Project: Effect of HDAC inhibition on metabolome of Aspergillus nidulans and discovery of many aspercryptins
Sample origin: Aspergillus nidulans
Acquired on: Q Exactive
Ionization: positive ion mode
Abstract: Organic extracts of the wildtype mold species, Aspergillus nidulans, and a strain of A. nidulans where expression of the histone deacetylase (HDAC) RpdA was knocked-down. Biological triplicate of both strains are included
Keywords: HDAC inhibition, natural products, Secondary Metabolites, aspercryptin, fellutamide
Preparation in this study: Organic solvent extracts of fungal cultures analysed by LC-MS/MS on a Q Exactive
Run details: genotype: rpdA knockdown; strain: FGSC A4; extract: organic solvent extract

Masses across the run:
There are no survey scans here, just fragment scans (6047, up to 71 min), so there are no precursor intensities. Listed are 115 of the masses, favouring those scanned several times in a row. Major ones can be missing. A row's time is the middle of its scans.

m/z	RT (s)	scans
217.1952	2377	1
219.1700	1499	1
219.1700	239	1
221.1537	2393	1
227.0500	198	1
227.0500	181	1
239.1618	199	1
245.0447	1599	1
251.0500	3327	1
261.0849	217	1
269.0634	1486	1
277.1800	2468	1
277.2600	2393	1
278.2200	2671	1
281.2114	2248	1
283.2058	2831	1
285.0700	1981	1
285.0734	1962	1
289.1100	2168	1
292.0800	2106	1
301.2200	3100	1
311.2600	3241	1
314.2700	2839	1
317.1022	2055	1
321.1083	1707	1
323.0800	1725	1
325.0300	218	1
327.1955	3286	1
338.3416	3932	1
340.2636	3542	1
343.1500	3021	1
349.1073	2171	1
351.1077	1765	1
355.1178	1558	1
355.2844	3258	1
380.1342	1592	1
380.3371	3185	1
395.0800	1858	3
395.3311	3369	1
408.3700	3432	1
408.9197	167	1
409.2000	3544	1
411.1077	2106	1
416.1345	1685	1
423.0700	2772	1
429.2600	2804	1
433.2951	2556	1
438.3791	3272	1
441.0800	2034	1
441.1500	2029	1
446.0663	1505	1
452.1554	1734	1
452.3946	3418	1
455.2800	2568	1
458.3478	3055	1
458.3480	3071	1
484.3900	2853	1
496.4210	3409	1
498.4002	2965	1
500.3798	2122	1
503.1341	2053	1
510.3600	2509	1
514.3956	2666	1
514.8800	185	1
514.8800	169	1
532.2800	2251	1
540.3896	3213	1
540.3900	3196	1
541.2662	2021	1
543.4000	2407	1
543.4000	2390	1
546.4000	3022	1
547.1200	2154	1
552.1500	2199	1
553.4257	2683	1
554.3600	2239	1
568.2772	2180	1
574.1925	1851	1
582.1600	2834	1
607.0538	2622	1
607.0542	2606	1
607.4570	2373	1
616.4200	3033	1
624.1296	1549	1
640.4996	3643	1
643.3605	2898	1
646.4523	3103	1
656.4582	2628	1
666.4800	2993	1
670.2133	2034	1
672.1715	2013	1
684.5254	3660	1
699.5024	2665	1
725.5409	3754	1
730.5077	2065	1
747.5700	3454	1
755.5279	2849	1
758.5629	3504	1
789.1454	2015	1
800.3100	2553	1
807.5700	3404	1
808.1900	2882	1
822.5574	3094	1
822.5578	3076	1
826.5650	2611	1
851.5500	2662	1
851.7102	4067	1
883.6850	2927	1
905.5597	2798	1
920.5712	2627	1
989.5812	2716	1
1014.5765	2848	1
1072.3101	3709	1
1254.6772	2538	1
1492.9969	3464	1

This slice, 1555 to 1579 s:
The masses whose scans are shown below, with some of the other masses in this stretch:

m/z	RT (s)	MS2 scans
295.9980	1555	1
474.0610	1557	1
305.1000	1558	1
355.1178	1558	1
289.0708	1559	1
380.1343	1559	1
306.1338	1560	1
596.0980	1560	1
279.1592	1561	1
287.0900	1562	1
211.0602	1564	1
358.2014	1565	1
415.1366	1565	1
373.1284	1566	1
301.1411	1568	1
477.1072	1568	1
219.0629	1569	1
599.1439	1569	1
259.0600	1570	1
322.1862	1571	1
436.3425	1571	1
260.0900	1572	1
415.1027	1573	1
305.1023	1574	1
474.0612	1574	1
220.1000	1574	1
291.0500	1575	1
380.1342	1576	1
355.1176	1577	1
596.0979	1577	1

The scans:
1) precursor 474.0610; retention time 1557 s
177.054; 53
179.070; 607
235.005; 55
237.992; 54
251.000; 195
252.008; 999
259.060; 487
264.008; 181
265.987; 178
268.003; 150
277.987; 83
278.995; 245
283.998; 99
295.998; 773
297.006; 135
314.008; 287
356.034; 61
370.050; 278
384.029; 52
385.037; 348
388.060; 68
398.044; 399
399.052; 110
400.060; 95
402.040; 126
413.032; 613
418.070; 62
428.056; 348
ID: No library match. Formula candidates: C20H16N3O9S+ 0.11. Neutral losses: CH2O2 to 428.056.

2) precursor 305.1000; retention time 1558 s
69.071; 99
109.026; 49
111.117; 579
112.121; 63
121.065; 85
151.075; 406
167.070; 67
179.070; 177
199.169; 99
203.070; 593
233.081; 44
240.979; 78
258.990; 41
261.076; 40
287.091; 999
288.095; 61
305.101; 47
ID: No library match. No formula scored well. Neutral losses: H2O to 287.091. Small ions: 121.065 C8H9O+, 111.117 C8H15+, 69.071 C5H9+.

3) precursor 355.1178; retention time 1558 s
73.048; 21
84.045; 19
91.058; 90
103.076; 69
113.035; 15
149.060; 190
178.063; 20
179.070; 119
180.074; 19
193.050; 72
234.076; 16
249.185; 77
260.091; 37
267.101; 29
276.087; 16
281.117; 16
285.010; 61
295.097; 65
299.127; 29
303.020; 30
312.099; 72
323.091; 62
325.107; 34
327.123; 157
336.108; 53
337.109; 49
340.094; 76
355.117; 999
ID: C20H19O6+; most likely C20H18O6 as [M+H]+. No structure assigned.
Fragment ions: 103.076: C5H11O2+; 149.060: C9H9O2+; 178.063: C10H10O3+•; 179.070: C10H11O3+; 193.050: C10H9O4+; 281.117: C18H17O3+ loss of C2H2O3; 295.097: C18H15O4+ loss of C2H4O2; 312.099: C18H16O5+•; 323.091: C19H15O5+ loss of CH4O; 325.107: C19H17O5+ loss of CH2O; 337.109: C20H17O5+ loss of H2O; 340.094: C19H16O6+•; 355.117: precursor

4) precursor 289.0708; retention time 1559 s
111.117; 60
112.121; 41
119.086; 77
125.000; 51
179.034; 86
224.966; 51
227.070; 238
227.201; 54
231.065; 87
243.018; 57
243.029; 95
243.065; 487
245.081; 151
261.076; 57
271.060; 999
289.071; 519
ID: C15H13O6+; most likely C15H12O6 as [M+H]+. No structure assigned.
Fragment ions: 179.034: C9H7O4+; 227.070: C14H11O3+ loss of CH2O3; 231.065: C13H11O4+ loss of C2H2O2; 243.029: C13H7O5+ loss of C2H6O; 243.065: C14H11O4+ loss of CH2O2; 245.081: C14H13O4+ loss of CO2; 261.076: C14H13O5+ loss of CO; 271.060: C15H11O5+ loss of H2O; 289.071: precursor

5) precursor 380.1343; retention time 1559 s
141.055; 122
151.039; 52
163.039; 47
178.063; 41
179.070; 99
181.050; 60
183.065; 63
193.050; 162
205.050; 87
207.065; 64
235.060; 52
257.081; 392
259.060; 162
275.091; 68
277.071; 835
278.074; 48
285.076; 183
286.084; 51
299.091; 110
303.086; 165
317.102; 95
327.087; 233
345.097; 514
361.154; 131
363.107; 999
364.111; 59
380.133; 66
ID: C18H22NO8+; most likely C18H18O8 as [M+NH4]+. No structure assigned.
Fragment ions: 141.055: C7H9O3+; 151.039: C8H7O3+; 163.039: C9H7O3+; 179.070: C10H11O3+; 181.050: C9H9O4+; 183.065: C9H11O4+; 193.050: C10H9O4+; 205.050: C11H9O4+; 207.065: C11H11O4+; 235.060: C12H11O5+; 257.081: C15H13O4+; 259.060: C14H11O5+; 275.091: C15H15O5+; 277.071: C14H13O6+; 303.086: C16H15O6+ loss of C2H7NO2; 317.102: C17H17O6+ loss of CH5NO2; 327.087: C18H15O6+ loss of 2 H2O + NH3; 345.097: C18H17O7+ loss of H2O + NH3; 363.107: C18H19O8+ loss of NH3; 380.133: precursor

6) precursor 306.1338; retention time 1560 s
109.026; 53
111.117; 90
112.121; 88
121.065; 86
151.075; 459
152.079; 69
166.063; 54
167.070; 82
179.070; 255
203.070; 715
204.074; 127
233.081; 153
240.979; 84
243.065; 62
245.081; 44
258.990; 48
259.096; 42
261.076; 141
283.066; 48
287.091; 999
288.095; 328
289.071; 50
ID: C16H20NO5+; most likely C16H16O5 as [M+NH4]+. No structure assigned.
Fragment ions: 111.117: C8H15+; 121.065: C8H9O+; 151.075: C9H11O2+; 167.070: C9H11O3+; 179.070: C10H11O3+; 203.070: C12H11O3+; 233.081: C13H13O4+ loss of C3H7NO; 243.065: C14H11O4+; 245.081: C14H13O4+ loss of C2H7NO; 261.076: C14H13O5+ loss of C2H7N

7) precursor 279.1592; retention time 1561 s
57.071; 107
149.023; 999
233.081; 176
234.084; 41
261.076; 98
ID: C16H23O4+; most likely C16H22O4 as [M+H]+. No structure assigned. Class: Benzene and substituted derivatives.
Fragment ions: 57.071: C4H9+; 149.023: C8H5O3+

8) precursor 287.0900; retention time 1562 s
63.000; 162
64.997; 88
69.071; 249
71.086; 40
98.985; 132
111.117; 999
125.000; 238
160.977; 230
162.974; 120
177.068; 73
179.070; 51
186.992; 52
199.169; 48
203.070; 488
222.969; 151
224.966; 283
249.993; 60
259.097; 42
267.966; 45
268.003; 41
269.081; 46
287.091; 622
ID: Ion formula probably C16H15O5+.

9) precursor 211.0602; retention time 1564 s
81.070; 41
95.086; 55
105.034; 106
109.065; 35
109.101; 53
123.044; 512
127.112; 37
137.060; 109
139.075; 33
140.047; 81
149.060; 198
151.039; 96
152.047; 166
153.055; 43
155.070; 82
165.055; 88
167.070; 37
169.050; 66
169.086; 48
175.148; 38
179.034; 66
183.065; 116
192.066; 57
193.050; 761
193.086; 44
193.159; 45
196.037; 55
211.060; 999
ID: C10H11O5+; most likely C10H10O5 as [M+H]+. No structure assigned.
Fragment ions: 81.070: C6H9+; 95.086: C7H11+; 105.034: C7H5O+; 109.065: C7H9O+; 123.044: C7H7O2+ loss of C3H4O3; 137.060: C8H9O2+ loss of C2H2O3; 139.075: C8H11O2+ loss of C2O3; 140.047: C7H8O3+•; 149.060: C9H9O2+ loss of CH2O3; 151.039: C8H7O3+ loss of C2H4O2; 152.047: C8H8O3+•; 153.055: C8H9O3+ loss of C2H2O2; 155.070: C8H11O3+ loss of C2O2; 165.055: C9H9O3+ loss of CH2O2; 167.070: C9H11O3+ loss of CO2; 169.050: C8H9O4+ loss of C2H2O; 179.034: C9H7O4+ loss of CH4O; 183.065: C9H11O4+ loss of CO; 193.050: C10H9O4+ loss of H2O; 211.060: precursor

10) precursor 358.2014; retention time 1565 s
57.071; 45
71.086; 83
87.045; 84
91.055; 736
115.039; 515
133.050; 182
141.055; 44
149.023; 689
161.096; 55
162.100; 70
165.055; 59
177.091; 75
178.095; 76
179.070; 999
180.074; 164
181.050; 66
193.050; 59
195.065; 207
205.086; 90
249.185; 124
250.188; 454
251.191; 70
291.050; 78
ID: C21H28NO4+; most likely C21H24O4 as [M+NH4]+. No structure assigned.
Fragment ions: 57.071: C4H9+; 71.086: C5H11+; 87.045: C4H7O2+; 91.055: C7H7+; 115.039: C5H7O3+; 133.050: C5H9O4+; 141.055: C7H9O3+; 149.023: C8H5O3+; 161.096: C11H13O+; 165.055: C9H9O3+; 177.091: C11H13O2+; 179.070: C10H11O3+; 181.050: C9H9O4+; 193.050: C10H9O4+; 195.065: C10H11O4+; 205.086: C12H13O3+; 249.185: C16H25O2+

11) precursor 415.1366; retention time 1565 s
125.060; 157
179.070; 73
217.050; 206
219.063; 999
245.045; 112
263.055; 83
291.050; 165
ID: Ion formula probably C20H24NaO8+.
Fragment ions: 125.060: C7H9O2+; 179.070: C10H11O3+; 217.050: C12H9O4+; 219.063: C10H12NaO4+; 245.045: C13H9O5+; 263.055: C13H11O6+; 291.050: C14H11O7+

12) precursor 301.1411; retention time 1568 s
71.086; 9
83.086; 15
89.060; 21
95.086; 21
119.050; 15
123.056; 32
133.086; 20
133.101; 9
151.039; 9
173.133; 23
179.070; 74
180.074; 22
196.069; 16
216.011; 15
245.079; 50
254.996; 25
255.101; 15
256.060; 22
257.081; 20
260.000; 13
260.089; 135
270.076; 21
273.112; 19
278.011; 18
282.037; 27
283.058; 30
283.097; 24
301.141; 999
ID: C16H22NaO4+; most likely C16H22O4 as [M+Na]+. No structure assigned.

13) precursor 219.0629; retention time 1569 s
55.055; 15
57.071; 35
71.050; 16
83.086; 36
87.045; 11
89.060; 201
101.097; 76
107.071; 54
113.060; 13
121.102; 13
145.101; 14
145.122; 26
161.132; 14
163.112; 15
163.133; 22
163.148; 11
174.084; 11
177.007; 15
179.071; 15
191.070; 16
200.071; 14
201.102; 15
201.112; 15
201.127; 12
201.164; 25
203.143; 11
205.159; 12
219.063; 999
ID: C10H12NaO4+; most likely C10H12O4 as [M+Na]+. No structure assigned.
Structure candidates for C10H12O4 [M+Na]+, most likely first: Cantharidin, CC12C(=O)OC(=O)C1(C)C1CCC2O1: 35%; not listed: 65%
Fragment ions: 55.055: C4H7+; 57.071: C4H9+; 71.050: C4H7O+; 83.086: C6H11+; 87.045: C4H7O2+; 89.060: C4H9O2+; 113.060: C6H9O2+; 179.071: C10H11O3+ loss of HNaO; 219.063: precursor

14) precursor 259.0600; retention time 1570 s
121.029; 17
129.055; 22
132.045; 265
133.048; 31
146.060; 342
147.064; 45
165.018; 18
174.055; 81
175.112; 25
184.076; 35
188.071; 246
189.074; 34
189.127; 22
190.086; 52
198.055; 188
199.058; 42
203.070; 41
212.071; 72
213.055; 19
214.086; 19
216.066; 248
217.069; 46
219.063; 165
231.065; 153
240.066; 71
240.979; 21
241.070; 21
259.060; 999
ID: Ion formula probably C14H11O5+. Possibly formed in the source. Much of the strong signal is not assigned to this ion.

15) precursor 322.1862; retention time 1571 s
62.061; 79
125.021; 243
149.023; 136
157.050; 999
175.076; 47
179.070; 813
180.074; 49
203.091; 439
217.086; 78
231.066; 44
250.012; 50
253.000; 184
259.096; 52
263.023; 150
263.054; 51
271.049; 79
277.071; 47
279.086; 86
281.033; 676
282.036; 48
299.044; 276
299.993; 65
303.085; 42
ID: Ion formula probably C14H28NO7+. Much of the strong signal is not assigned to this ion.

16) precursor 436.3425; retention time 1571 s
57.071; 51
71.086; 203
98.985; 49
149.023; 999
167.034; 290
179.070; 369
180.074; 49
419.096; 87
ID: C26H46NO4+; most likely C26H42O4 as [M+NH4]+. No structure assigned. Class: Benzene and substituted derivatives.
Structure candidates for C26H42O4 [M+NH4]+, most likely first: Dinonyl phthalate, CCCCCCCCCOC(=O)c1ccccc1C(=O)OCCCCCCCCC: 11%; Octyl decyl phthalate, CCCCCCCCCCOC(=O)c1ccccc1C(=O)OCCCCCCCC: 5%; 1-O-heptyl 2-O-undecyl benzene-1,2-dicarboxylate, CCCCCCCCCCCOC(=O)c1ccccc1C(=O)OCCCCCCC: 4%; bis(2-ethylheptyl) benzene-1,2-dicarboxylate, CCCCCC(CC)COC(=O)c1ccccc1C(=O)OCC(CC)CCCCC: 3%; not listed: 77%
Fragment ions: 57.071: C4H9+; 71.086: C5H11+; 149.023: C8H5O3+; 167.034: C8H7O4+; 179.070: C10H11O3+

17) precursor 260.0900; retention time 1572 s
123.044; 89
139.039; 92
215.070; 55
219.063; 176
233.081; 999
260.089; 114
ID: Ion formula probably C12H15NNaO4+. Much of the strong signal is not assigned to this ion.

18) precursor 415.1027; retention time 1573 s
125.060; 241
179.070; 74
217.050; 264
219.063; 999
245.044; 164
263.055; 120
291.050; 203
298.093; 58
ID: Ion formula probably C21H19O9+. Much of the strong signal is not assigned to this ion.

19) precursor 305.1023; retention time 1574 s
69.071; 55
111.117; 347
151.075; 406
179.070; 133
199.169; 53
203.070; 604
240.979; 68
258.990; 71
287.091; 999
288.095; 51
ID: C16H17O6+; most likely C16H16O6 as [M+H]+. No structure assigned.
Fragment ions: 69.071: C5H9+; 151.075: C9H11O2+; 179.070: C10H11O3+; 203.070: C12H11O3+; 287.091: C16H15O5+ loss of H2O

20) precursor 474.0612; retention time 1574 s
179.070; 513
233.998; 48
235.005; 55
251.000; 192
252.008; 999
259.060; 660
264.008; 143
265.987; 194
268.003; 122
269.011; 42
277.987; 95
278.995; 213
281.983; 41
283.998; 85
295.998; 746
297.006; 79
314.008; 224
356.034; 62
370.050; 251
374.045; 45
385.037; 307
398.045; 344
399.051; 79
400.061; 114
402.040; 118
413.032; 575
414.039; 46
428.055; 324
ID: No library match. Formula candidates: C20H16N3O9S+ 0.09.

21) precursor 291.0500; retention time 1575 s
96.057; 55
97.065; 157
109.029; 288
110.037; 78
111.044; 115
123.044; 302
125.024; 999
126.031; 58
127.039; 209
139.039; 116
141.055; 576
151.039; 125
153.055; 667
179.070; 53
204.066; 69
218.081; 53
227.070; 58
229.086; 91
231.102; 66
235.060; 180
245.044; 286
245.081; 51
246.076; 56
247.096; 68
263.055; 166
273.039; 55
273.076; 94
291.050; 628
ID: The ion is C14H11O7+.
Fragment ions: 109.029: C6H5O2+; 111.044: C6H7O2+; 123.044: C7H7O2+; 125.024: C6H5O3+; 127.039: C6H7O3+; 139.039: C7H7O3+; 151.039: C8H7O3+; 235.060: C12H11O5+ loss of C2O2; 245.044: C13H9O5+ loss of CH2O2; 263.055: C13H11O6+ loss of CO; 273.039: C14H9O6+ loss of H2O; 291.050: precursor

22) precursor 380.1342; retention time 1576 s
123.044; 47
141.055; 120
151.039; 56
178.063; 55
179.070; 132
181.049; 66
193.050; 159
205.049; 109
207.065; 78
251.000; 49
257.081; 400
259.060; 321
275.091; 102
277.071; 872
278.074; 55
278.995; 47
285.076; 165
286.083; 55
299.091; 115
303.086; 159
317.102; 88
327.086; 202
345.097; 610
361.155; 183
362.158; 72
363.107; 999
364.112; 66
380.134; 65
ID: C18H22NO8+; most likely C18H18O8 as [M+NH4]+. No structure assigned.

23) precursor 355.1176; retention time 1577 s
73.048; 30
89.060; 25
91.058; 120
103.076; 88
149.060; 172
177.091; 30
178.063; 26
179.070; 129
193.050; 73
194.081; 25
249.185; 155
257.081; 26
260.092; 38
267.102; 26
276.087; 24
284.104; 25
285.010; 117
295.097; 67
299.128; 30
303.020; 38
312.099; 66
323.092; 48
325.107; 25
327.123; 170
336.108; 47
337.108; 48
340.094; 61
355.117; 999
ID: C20H19O6+; most likely C20H18O6 as [M+H]+. No structure assigned.
Fragment ions: 89.060: C4H9O2+; 103.076: C5H11O2+; 149.060: C9H9O2+; 177.091: C11H13O2+; 178.063: C10H10O3+•; 179.070: C10H11O3+; 193.050: C10H9O4+; 257.081: C15H13O4+ loss of C5H6O2; 267.102: C17H15O3+ loss of C3H4O3; 295.097: C18H15O4+ loss of C2H4O2; 299.128: C18H19O4+ loss of C2O2; 323.092: C19H15O5+ loss of CH4O; 327.123: C19H19O5+ loss of CO; 337.108: C20H17O5+ loss of H2O; 340.094: C19H16O6+•; 355.117: precursor

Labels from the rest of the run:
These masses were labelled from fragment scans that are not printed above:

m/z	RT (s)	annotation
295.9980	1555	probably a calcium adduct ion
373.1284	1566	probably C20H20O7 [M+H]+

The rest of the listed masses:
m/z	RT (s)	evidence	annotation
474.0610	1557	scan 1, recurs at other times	unknown (perhaps background, or a peak's tail)
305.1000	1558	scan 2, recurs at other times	unknown (perhaps background, or a peak's tail)
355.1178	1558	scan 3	probably C20H18O6 [M+H]+
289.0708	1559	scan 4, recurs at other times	probably C15H12O6 [M+H]+ (perhaps background, or a peak's tail)
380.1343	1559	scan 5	probably C18H18O8 [M+NH4]+
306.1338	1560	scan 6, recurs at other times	probably C16H16O5 [M+NH4]+ (perhaps background, or a peak's tail)
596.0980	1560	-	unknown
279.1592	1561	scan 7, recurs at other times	probably C16H22O4 [M+H]+ (perhaps background, or a peak's tail)
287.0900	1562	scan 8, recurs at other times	tentatively C16H15O5+ (perhaps background, or a peak's tail)
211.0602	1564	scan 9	probably C10H10O5 [M+H]+
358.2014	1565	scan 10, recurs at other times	probably C21H24O4 [M+NH4]+ (perhaps background, or a peak's tail)
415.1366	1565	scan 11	tentatively C20H24NaO8+
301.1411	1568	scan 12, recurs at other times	probably C16H22O4 [M+Na]+ (perhaps background, or a peak's tail)
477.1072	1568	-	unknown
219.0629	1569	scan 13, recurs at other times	probably C10H12O4 [M+Na]+ (perhaps background, or a peak's tail)
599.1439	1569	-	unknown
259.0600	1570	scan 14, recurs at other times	tentatively C14H11O5+ (the spectrum may be mixed) (perhaps background, or a peak's tail)
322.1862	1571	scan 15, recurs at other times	tentatively C14H28NO7+ (the spectrum may be mixed) (perhaps background, or a peak's tail)
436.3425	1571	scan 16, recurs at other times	probably C26H42O4 [M+NH4]+ (perhaps background, or a peak's tail)
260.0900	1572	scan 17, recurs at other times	tentatively C12H15NNaO4+ (the spectrum may be mixed) (perhaps background, or a peak's tail)
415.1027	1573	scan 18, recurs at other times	tentatively C21H19O9+ (the spectrum may be mixed) (perhaps background, or a peak's tail)
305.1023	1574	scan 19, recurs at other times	probably C16H16O6 [M+H]+ (perhaps background, or a peak's tail)
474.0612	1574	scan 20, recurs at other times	unknown (perhaps background, or a peak's tail)
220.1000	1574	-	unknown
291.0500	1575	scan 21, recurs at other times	C14H11O7+ (perhaps background, or a peak's tail)
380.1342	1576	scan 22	probably C18H18O8 [M+NH4]+
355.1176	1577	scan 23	probably C20H18O6 [M+H]+
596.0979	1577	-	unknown